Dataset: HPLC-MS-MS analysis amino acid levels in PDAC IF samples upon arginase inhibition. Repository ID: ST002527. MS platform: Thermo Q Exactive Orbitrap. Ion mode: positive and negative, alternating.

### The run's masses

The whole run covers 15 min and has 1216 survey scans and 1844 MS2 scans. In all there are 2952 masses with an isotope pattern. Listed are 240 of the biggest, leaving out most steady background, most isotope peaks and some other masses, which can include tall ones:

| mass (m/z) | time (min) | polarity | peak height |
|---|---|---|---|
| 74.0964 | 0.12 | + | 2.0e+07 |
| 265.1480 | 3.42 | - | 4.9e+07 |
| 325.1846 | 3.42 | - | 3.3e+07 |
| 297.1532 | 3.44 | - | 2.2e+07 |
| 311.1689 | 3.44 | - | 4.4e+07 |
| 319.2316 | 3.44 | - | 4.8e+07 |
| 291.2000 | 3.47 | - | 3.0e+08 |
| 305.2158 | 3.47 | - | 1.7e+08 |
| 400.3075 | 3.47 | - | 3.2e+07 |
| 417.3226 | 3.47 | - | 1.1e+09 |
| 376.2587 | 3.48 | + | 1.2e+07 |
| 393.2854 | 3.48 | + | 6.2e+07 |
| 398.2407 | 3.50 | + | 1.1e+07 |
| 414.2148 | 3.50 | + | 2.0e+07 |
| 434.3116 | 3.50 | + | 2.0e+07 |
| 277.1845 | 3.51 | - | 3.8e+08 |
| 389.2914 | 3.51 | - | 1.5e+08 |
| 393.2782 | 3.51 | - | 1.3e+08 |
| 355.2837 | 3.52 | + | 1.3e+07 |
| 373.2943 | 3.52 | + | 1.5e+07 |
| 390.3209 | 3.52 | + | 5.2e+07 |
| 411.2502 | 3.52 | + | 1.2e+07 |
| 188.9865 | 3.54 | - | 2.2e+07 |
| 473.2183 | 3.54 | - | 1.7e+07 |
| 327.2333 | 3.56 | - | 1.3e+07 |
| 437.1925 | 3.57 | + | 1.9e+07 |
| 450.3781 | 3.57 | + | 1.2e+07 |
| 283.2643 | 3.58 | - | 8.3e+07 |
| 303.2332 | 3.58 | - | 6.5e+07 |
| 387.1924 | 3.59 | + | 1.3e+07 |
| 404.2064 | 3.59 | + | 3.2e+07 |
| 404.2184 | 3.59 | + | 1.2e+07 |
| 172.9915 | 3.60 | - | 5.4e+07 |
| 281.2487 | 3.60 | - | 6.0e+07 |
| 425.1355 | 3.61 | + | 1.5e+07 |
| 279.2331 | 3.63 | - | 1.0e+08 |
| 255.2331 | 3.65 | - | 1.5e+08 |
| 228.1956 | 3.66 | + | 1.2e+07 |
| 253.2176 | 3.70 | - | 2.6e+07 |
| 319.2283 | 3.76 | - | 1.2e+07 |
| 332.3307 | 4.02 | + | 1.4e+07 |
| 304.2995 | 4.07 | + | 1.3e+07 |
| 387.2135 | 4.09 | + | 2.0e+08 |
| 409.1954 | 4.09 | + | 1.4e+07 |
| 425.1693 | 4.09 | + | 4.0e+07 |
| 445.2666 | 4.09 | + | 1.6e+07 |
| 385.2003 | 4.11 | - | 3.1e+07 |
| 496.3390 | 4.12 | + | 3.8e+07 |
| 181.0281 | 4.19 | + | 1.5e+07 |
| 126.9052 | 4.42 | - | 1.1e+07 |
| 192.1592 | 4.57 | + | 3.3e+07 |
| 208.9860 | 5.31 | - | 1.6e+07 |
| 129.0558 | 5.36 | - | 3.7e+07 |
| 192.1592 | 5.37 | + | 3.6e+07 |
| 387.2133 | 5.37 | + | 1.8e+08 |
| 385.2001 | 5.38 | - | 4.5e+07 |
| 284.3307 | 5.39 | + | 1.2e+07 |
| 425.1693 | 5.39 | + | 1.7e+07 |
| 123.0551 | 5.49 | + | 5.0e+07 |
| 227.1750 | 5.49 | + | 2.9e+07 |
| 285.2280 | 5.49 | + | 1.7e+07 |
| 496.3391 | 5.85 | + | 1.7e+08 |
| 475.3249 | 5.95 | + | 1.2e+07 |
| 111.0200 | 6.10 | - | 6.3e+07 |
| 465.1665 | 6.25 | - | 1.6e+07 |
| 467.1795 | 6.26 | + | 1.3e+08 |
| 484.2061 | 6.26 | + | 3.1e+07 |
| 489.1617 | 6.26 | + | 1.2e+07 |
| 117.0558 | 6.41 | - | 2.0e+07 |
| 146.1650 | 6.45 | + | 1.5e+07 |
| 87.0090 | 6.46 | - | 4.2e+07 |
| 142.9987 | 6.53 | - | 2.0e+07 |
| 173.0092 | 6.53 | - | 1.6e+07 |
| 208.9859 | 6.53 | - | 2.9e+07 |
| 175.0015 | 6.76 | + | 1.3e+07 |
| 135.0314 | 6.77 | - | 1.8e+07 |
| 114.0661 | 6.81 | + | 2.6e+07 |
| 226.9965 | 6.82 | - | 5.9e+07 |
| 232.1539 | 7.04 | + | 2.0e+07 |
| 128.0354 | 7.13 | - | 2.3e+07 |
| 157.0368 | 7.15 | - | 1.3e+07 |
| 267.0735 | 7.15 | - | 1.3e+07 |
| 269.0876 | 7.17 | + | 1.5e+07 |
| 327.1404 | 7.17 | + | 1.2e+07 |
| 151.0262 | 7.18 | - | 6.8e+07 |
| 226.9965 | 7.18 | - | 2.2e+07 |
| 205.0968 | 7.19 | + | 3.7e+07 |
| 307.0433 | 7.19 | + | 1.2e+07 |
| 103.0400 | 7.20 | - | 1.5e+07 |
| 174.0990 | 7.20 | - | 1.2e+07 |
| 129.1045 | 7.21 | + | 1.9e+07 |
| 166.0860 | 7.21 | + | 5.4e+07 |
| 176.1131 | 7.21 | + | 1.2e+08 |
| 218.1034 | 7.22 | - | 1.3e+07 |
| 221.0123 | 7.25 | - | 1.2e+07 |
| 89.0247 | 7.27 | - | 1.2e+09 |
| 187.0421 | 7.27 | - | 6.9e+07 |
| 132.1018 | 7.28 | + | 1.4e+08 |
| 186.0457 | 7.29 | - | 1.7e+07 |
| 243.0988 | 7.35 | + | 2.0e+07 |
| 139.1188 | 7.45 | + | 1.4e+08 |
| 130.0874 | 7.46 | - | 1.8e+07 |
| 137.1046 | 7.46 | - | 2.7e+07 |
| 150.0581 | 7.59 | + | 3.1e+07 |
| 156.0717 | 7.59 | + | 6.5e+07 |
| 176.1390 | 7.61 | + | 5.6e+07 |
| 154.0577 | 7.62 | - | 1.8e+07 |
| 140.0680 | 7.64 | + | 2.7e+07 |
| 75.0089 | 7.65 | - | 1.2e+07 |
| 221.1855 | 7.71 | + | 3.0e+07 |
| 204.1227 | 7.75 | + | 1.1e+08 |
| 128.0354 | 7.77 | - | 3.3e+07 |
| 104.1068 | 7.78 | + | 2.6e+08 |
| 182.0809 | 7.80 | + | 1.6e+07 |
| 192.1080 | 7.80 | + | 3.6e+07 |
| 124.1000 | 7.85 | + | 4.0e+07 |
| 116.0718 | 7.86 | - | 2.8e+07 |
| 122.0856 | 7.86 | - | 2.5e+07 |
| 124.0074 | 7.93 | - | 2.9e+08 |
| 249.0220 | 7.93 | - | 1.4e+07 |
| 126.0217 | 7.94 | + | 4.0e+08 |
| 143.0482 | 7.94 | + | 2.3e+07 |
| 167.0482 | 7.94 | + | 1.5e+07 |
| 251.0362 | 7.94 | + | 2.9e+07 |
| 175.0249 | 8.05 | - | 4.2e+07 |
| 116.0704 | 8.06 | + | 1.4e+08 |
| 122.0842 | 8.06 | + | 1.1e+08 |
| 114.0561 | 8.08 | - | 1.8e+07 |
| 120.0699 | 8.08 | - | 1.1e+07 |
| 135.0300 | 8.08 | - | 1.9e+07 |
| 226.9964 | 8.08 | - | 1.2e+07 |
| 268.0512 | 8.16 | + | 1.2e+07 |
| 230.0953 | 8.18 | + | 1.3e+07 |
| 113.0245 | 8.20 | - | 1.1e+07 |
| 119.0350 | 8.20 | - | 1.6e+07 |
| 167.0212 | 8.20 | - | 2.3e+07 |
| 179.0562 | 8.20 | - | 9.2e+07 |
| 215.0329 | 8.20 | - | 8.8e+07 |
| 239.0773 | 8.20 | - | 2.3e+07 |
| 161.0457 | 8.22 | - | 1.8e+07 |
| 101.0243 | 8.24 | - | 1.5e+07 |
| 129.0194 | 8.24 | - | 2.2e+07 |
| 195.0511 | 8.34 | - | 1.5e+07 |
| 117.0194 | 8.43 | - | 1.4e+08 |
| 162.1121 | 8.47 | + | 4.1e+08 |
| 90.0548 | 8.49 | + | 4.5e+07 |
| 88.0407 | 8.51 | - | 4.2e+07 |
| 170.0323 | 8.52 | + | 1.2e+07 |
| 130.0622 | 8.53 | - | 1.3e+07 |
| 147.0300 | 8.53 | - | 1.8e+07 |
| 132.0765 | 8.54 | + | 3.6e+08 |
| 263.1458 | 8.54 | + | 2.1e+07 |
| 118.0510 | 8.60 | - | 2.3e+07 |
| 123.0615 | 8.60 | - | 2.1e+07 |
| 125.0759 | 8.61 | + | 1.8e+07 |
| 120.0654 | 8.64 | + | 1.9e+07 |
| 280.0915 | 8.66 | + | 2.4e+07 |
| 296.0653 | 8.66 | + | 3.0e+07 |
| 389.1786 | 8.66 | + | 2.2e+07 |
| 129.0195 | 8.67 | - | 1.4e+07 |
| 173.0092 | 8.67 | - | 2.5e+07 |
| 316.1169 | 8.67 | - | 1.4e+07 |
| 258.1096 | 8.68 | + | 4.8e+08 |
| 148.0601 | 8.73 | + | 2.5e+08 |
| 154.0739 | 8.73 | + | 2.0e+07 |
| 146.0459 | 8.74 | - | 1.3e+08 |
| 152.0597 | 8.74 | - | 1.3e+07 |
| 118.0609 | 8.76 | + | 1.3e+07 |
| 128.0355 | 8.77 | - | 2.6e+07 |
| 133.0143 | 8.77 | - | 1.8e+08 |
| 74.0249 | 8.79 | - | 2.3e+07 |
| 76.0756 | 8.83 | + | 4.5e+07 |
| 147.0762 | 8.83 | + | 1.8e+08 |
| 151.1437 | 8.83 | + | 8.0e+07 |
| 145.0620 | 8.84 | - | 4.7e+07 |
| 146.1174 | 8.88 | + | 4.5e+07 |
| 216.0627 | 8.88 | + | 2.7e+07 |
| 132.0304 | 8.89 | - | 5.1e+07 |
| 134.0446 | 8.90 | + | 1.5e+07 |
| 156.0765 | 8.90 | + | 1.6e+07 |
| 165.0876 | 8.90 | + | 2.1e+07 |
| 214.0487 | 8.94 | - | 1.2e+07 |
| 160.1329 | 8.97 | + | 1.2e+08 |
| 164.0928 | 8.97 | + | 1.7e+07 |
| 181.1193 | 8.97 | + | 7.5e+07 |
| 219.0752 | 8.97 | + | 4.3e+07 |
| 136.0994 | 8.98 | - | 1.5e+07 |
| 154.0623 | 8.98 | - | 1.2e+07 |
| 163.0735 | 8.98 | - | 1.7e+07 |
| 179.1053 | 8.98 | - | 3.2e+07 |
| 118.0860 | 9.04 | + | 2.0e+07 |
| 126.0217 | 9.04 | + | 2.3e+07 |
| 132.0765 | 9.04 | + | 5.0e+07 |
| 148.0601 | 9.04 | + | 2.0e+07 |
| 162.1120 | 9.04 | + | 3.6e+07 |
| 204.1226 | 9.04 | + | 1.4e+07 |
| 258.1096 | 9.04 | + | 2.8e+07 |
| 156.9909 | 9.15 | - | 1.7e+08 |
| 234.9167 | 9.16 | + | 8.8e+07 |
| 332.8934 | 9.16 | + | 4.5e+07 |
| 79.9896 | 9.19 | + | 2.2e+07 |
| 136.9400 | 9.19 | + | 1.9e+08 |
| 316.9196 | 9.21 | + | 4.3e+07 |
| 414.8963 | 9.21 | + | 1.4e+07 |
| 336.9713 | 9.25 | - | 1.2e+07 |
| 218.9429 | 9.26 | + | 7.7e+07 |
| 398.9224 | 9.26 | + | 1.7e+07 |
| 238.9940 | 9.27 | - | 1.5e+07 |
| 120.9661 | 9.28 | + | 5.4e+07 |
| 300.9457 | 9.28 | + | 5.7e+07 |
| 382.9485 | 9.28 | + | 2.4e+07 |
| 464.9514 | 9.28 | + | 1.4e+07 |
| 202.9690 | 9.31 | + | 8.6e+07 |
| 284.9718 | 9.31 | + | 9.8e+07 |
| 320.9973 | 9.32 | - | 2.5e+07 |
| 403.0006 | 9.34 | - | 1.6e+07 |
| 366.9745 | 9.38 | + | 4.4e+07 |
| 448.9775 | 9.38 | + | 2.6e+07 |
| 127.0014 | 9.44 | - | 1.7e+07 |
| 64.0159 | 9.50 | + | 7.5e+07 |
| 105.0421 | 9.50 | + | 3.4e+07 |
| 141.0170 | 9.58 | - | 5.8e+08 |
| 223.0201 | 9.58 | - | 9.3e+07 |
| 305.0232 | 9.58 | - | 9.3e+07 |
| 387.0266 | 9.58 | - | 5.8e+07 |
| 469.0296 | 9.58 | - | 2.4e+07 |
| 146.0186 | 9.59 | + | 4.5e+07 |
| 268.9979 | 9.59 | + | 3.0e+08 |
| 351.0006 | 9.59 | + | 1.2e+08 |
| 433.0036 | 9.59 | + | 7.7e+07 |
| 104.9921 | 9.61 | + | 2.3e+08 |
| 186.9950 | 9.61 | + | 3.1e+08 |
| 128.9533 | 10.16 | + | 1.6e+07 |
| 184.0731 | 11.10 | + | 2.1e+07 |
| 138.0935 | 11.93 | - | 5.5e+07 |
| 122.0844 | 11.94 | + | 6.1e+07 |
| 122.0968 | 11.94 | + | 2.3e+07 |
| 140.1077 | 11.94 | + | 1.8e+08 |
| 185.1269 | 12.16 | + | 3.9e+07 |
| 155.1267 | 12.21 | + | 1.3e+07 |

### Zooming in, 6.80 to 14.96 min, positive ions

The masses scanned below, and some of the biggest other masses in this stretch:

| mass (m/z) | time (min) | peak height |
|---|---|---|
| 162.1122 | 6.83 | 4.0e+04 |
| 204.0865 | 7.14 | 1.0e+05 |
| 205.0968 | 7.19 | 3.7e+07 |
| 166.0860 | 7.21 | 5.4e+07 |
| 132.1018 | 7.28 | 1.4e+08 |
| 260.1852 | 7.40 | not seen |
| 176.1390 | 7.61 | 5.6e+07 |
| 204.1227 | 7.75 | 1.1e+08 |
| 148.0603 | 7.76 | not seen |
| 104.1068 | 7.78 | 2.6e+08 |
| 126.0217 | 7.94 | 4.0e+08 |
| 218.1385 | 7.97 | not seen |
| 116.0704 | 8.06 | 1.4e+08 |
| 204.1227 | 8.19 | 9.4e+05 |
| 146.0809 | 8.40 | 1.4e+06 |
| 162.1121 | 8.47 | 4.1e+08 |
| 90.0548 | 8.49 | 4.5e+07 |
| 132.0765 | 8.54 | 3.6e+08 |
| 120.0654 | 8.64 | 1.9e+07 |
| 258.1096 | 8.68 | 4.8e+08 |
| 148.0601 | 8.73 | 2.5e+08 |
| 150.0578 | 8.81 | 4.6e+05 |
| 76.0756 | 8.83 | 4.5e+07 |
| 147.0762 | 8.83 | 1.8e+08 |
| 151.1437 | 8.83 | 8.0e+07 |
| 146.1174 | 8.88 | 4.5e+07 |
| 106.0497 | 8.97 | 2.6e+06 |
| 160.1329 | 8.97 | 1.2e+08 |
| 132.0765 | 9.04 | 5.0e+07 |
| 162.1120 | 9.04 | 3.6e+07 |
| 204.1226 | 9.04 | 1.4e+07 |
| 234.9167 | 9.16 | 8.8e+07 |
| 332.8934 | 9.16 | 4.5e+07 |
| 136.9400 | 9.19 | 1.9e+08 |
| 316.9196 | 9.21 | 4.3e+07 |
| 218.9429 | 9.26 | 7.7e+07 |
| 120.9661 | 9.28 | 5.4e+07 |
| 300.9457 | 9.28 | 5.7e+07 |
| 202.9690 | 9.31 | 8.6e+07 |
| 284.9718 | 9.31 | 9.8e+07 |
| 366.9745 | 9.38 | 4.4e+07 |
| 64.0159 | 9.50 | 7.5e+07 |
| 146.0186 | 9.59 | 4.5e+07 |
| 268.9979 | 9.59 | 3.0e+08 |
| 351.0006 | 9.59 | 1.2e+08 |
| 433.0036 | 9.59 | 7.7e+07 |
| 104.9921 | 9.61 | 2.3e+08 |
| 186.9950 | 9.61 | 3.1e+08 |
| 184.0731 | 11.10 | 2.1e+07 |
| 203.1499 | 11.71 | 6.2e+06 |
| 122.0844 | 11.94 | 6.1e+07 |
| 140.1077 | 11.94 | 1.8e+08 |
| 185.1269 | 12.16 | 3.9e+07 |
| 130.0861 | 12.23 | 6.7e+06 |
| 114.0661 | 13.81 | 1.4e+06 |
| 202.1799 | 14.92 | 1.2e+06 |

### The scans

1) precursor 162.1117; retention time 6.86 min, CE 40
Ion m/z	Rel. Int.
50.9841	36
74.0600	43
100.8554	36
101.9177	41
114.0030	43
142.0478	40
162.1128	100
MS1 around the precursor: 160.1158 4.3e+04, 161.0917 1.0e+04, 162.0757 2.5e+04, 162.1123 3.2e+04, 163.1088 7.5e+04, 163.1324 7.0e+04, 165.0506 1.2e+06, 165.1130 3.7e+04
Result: Best ion formula, uncertain: C7H16NO3+. This scan alone may not settle the call. Much of the strong signal is not assigned to this ion.

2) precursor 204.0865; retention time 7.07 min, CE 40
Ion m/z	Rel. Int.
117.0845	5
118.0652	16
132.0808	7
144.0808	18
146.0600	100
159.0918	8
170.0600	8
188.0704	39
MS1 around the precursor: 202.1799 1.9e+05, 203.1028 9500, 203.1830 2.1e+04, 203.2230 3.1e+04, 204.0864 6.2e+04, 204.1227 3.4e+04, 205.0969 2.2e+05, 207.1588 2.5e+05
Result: Best ion formula, uncertain: C8H14NO5+. This spectrum alone may not be enough to confirm it. Much of the strong signal is not assigned to this ion.

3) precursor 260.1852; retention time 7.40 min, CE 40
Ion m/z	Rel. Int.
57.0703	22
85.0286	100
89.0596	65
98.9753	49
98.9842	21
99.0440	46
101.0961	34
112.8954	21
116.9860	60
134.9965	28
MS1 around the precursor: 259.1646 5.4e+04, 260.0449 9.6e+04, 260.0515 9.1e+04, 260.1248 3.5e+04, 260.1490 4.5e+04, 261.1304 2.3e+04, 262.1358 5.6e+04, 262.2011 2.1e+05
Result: The ion is C13H26NO4+.
Assigned peaks: 101.0961 = C6H13O+ | 99.0440 = C5H7O2+ | 89.0596 = C4H9O2+ | 85.0286 = C4H5O2+ | 57.0703 = C4H9+

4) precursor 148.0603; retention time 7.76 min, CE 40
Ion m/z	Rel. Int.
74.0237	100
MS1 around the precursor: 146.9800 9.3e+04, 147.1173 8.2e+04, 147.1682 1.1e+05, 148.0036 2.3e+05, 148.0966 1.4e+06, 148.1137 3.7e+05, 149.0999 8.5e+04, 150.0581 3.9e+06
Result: Likely formula C5H9NO4 ([M+H]+, ion C5H10NO4+).
Ranked candidates for C5H9NO4 [M+H]+: threo-beta-Methylaspartic acid, CC(C(=O)O)C(N)C(=O)O (49%) | 5-Hydroxy-4-oxo-norvaline, NC(CC(=O)CO)C(=O)O (22%) | 2-amino-4-hydroxy-3-oxopentanoic acid, CC(O)C(=O)C(N)C(=O)O (11%) | COC(=O)CC(N)C(=O)O (10%) | not listed (8%)
Assigned peaks: 74.0237 = C2H4NO2+ (C3H6O2 lost)

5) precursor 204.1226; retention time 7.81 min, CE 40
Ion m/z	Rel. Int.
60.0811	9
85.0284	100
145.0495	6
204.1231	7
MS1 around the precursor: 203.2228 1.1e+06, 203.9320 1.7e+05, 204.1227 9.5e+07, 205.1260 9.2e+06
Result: The ion is C9H18NO4+.
Assigned peaks: 204.1231 = C9H18NO4+ (precursor) | 145.0495 = C6H9O4+ (C3H9N lost) | 85.0284 = C4H5O2+ | 60.0811 = C3H10N+

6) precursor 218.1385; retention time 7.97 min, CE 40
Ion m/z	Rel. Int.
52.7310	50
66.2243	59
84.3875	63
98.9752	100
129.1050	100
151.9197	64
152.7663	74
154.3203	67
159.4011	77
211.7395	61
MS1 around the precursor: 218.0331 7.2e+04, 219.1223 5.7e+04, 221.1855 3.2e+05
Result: The ion is C10H20NO4+. Much of the strong signal is not assigned to this ion.

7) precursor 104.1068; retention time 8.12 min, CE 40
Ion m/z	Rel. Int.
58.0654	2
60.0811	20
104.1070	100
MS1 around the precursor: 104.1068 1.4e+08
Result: Best structure, with high confidence: Choline, C[N+](C)(C)CCO (C5H14NO, [M]+).
Ranked candidates for C5H14NO [M]+: Choline, C[N+](C)(C)CCO (93%) | not listed (7%)
Assigned peaks: 104.1070 = C5H14NO+ (precursor) | 60.0811 = C3H10N+ protonated trimethylamine | 58.0654 = C3H8N+ dimethyliminium

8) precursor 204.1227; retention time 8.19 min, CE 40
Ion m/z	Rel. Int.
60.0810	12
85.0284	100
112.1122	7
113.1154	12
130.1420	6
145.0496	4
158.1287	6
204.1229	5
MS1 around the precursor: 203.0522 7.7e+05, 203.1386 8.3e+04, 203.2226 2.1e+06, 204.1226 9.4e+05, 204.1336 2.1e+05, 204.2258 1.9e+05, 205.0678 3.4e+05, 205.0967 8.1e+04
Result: The ion is C9H18NO4+.
Assigned peaks: 204.1229 = C9H18NO4+ (precursor) | 145.0496 = C6H9O4+ (C3H9N lost) | 112.1122 = C7H14N+ (C2H4O4 lost) | 85.0284 = C4H5O2+ | 60.0810 = C3H10N+

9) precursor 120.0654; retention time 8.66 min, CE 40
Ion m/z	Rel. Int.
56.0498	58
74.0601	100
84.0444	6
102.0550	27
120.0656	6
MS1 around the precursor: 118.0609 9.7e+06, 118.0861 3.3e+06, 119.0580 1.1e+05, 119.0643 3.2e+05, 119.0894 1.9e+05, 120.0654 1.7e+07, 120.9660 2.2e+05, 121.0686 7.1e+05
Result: Likely formula C4H9NO3 ([M+H]+, ion C4H10NO3+).
Ranked candidates for C4H9NO3 [M+H]+: threonine, CC(O)C(N)C(=O)O (16%) | not listed (84%)
Assigned peaks: 120.0656 = C4H10NO3+ (precursor) | 102.0550 = C4H8NO2+ (H2O lost) | 84.0444 = C4H6NO+ (2 H2O lost) | 74.0601 = C3H8NO+ (CH2O2 lost) | 56.0498 = C3H6N+ (CH2O2 + H2O lost)

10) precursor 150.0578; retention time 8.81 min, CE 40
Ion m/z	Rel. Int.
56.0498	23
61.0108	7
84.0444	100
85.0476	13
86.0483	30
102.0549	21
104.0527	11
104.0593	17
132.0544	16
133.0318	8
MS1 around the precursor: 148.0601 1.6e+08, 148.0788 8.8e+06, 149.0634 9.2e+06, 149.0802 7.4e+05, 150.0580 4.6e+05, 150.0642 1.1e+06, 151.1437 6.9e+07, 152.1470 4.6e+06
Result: The ion is C5H12NO2S+. Class: Carboxylic acids and derivatives.
Assigned peaks: 133.0318 = C5H9O2S+ (NH3 lost) | 104.0527 = C4H10NS+ (CH2O2 lost) | 102.0549 = C4H8NO2+ (CH4S lost) | 84.0444 = C4H6NO+ | 61.0108 = C2H5S+ (C3H7NO2 lost) | 56.0498 = C3H6N+ (C2H6O2S lost)

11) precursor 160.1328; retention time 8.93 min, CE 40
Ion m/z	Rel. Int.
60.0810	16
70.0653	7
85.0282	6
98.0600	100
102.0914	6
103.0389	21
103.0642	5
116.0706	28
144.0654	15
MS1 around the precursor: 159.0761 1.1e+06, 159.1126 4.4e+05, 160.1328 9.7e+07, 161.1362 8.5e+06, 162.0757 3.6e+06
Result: The ion is C8H18NO2+.
Assigned peaks: 116.0706 = C5H10NO2+ (C3H8 lost) | 102.0914 = C5H12NO+ (C3H6O lost) | 98.0600 = C5H8NO+ | 85.0282 = C4H5O2+ | 70.0653 = C4H8N+ (C4H10O2 lost) | 60.0810 = C3H10N+

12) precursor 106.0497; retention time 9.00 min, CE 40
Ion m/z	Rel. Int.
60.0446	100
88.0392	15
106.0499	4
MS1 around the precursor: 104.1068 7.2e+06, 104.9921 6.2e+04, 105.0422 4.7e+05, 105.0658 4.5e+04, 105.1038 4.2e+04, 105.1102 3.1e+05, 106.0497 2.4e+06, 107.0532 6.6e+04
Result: Best structure, with high confidence: SERINE, NC(CO)C(=O)O (C3H7NO3, [M+H]+).
Ranked candidates for C3H7NO3 [M+H]+: SERINE, NC(CO)C(=O)O (92%) | not listed (8%)
Assigned peaks: 106.0499 = C3H8NO3+ (precursor) | 88.0392 = C3H6NO2+ (H2O lost) | 60.0446 = C2H6NO+ (CH2O2 lost)

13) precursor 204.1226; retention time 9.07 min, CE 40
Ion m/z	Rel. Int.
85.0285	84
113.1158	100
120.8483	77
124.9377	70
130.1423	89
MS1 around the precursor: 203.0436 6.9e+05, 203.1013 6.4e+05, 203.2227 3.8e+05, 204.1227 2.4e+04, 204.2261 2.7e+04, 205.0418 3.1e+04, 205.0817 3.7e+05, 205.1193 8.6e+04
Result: Best ion formula, uncertain: C9H18NO4+. Much of the strong signal is not assigned to this ion. The spectrum may be mixed.

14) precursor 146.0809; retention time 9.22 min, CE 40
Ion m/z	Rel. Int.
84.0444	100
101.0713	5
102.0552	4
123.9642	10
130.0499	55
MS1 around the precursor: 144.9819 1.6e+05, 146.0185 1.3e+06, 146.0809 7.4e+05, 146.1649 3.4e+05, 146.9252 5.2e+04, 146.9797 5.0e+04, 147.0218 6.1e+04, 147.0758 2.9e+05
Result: Likely formula C6H11NO3 ([M+H]+, ion C6H12NO3+). The spectrum may be mixed.
Assigned peaks: 130.0499 = C5H8NO3+ (CH4 lost) | 102.0552 = C4H8NO2+ (C2H4O lost) | 84.0444 = C4H6NO+ (C2H6O2 lost)

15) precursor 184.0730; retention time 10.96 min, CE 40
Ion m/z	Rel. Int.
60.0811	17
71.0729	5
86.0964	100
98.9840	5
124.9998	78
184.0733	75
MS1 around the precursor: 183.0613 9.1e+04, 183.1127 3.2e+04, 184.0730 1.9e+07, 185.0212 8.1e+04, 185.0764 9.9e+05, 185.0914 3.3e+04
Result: The ion is C5H15NO4P+.
Assigned peaks: 184.0733 = C5H15NO4P+ (precursor) | 124.9998 = C2H6O4P+ (C3H9N lost) | 98.9840 = H4O4P+ (C5H11N lost) | 86.0964 = C5H12N+ (H3PO4 lost) | 60.0811 = C3H10N+

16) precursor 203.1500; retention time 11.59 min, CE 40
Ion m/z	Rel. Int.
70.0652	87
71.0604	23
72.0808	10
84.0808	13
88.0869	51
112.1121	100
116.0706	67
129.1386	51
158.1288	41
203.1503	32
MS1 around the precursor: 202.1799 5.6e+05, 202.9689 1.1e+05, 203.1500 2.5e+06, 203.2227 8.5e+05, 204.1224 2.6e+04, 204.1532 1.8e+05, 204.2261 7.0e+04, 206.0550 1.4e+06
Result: Likely formula C8H18N4O2 ([M+H]+, ion C8H19N4O2+).
Ranked candidates for C8H18N4O2 [M+H]+: Symmetric dimethylarginine, CN=C(NC)NCCCC(N)C(=O)O (24%) | not listed (76%)
Assigned peaks: 203.1503 = C8H19N4O2+ (precursor) | 158.1288 = C7H16N3O+ (CH3NO lost) | 129.1386 = C7H17N2+ (CH2N2O2 lost) | 116.0706 = C5H10NO2+ (C3H9N3 lost) | 112.1121 = C7H14N+ (CH5N3O2 lost) | 88.0869 = C3H10N3+ | 84.0808 = C5H10N+ | 72.0808 = C4H10N+ | 71.0604 = C3H7N2+ | 70.0652 = C4H8N+

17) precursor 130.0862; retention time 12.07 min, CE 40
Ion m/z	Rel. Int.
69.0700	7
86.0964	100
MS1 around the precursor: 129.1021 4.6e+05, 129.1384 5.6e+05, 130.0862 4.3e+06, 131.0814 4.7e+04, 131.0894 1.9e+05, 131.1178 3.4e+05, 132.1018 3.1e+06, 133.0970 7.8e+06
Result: The ion is C6H12NO2+.
Assigned peaks: 86.0964 = C5H12N+ (CO2 lost) | 69.0700 = C5H9+ (CH3NO2 lost)

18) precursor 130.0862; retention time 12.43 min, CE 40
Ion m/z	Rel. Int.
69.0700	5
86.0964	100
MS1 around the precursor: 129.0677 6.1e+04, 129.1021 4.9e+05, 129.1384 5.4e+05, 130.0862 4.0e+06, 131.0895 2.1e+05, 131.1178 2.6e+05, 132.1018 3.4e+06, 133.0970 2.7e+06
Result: The ion is C6H12NO2+.
Assigned peaks: 86.0964 = C5H12N+ (CO2 lost) | 69.0700 = C5H9+ (CH3NO2 lost)

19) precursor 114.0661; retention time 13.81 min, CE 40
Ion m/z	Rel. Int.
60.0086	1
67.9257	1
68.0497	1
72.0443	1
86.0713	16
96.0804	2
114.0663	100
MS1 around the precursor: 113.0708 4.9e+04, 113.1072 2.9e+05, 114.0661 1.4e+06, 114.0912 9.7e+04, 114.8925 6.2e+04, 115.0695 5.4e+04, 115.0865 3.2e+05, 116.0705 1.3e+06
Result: The ion is C4H8N3O+. May be an in-source fragment.
Assigned peaks: 114.0663 = C4H8N3O+ (precursor) | 86.0713 = C3H8N3+ (CO lost) | 72.0443 = C3H6NO+ (CH2N2 lost)

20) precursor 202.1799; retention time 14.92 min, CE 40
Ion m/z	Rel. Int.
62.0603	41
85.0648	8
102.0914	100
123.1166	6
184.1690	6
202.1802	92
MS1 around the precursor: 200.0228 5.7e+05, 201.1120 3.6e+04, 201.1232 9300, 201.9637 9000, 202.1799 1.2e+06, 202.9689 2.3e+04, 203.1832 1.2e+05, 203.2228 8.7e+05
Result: [M+H]+, C11H23NO2, CC1(C)CC(O)CC(C)(C)N1CCO, 4-Hydroxy-1-(2-hydroxyethyl)-2,2,6,6-tetramethylpiperidine [level 2].
Assigned peaks: 202.1802 = C11H24NO2+ (precursor) | 123.1166 = C9H15+ | 102.0914 = C5H12NO+ | 85.0648 = C5H9O+ | 62.0603 = C2H8NO+

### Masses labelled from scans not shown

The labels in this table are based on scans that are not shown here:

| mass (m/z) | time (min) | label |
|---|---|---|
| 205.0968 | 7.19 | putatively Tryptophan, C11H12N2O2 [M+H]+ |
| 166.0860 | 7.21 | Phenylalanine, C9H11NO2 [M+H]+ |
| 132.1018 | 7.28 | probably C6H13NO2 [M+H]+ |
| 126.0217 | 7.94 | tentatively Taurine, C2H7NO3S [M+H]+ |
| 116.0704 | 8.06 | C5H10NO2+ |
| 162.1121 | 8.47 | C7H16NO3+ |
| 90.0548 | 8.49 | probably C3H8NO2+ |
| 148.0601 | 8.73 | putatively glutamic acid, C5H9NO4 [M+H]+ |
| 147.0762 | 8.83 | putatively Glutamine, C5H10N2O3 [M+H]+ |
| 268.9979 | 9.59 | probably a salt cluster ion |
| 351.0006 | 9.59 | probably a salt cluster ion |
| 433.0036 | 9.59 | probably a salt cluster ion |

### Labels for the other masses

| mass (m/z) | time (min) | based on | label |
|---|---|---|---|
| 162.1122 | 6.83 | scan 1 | tentatively C7H16NO3+ (the spectrum may be mixed) |
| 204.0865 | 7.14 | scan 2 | tentatively C8H14NO5+ (the spectrum may be mixed) |
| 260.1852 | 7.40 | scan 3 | C13H26NO4+ (not in the survey scan, so doubtful) |
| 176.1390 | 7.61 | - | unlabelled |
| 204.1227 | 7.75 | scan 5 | C9H18NO4+ |
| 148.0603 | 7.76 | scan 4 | probably C5H9NO4 [M+H]+ (not in the survey scan, so doubtful) |
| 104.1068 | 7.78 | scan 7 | Choline, C5H14NO [M]+ |
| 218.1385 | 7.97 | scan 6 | probably C10H20NO4+ (the spectrum may be mixed) (not in the survey scan, so doubtful) |
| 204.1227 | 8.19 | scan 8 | C9H18NO4+ |
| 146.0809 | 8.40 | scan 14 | probably C6H11NO3 [M+H]+ (the spectrum may be mixed) |
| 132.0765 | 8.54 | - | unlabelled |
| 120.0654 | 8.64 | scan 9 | probably C4H9NO3 [M+H]+ |
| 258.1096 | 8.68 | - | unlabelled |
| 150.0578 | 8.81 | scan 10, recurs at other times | C5H12NO2S+ (perhaps background, or a peak's tail) |
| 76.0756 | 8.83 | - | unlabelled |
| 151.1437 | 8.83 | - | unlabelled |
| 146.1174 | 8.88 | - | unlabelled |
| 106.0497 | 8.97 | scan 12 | SERINE, C3H7NO3 [M+H]+ |
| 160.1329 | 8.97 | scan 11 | C8H18NO2+ |
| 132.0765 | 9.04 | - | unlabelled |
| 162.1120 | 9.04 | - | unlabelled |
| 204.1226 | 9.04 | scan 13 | tentatively C9H18NO4+ (the spectrum may be mixed) |
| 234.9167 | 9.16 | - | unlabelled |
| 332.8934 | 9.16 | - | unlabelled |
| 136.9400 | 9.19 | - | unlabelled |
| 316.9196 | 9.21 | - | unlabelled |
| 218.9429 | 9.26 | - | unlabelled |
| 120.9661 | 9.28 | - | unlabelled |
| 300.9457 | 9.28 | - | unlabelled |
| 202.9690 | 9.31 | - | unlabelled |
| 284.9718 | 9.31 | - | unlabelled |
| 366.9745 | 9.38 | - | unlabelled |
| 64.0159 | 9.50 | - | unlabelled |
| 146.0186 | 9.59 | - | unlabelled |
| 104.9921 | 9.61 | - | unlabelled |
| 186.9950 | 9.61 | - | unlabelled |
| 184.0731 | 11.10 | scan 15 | C5H15NO4P+ |
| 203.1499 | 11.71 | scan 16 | probably C8H18N4O2 [M+H]+ |
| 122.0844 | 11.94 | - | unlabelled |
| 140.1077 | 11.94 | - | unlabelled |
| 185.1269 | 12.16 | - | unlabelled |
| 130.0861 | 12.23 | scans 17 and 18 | C6H12NO2+ |
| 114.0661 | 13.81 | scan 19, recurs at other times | C4H8N3O+ (perhaps background, or a peak's tail) |
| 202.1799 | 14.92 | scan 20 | putatively 4-Hydroxy-1-(2-hydroxyethyl)-2,2,6,6-tetramethylpiperidine, C11H23NO2 [M+H]+, usually a lab contaminant |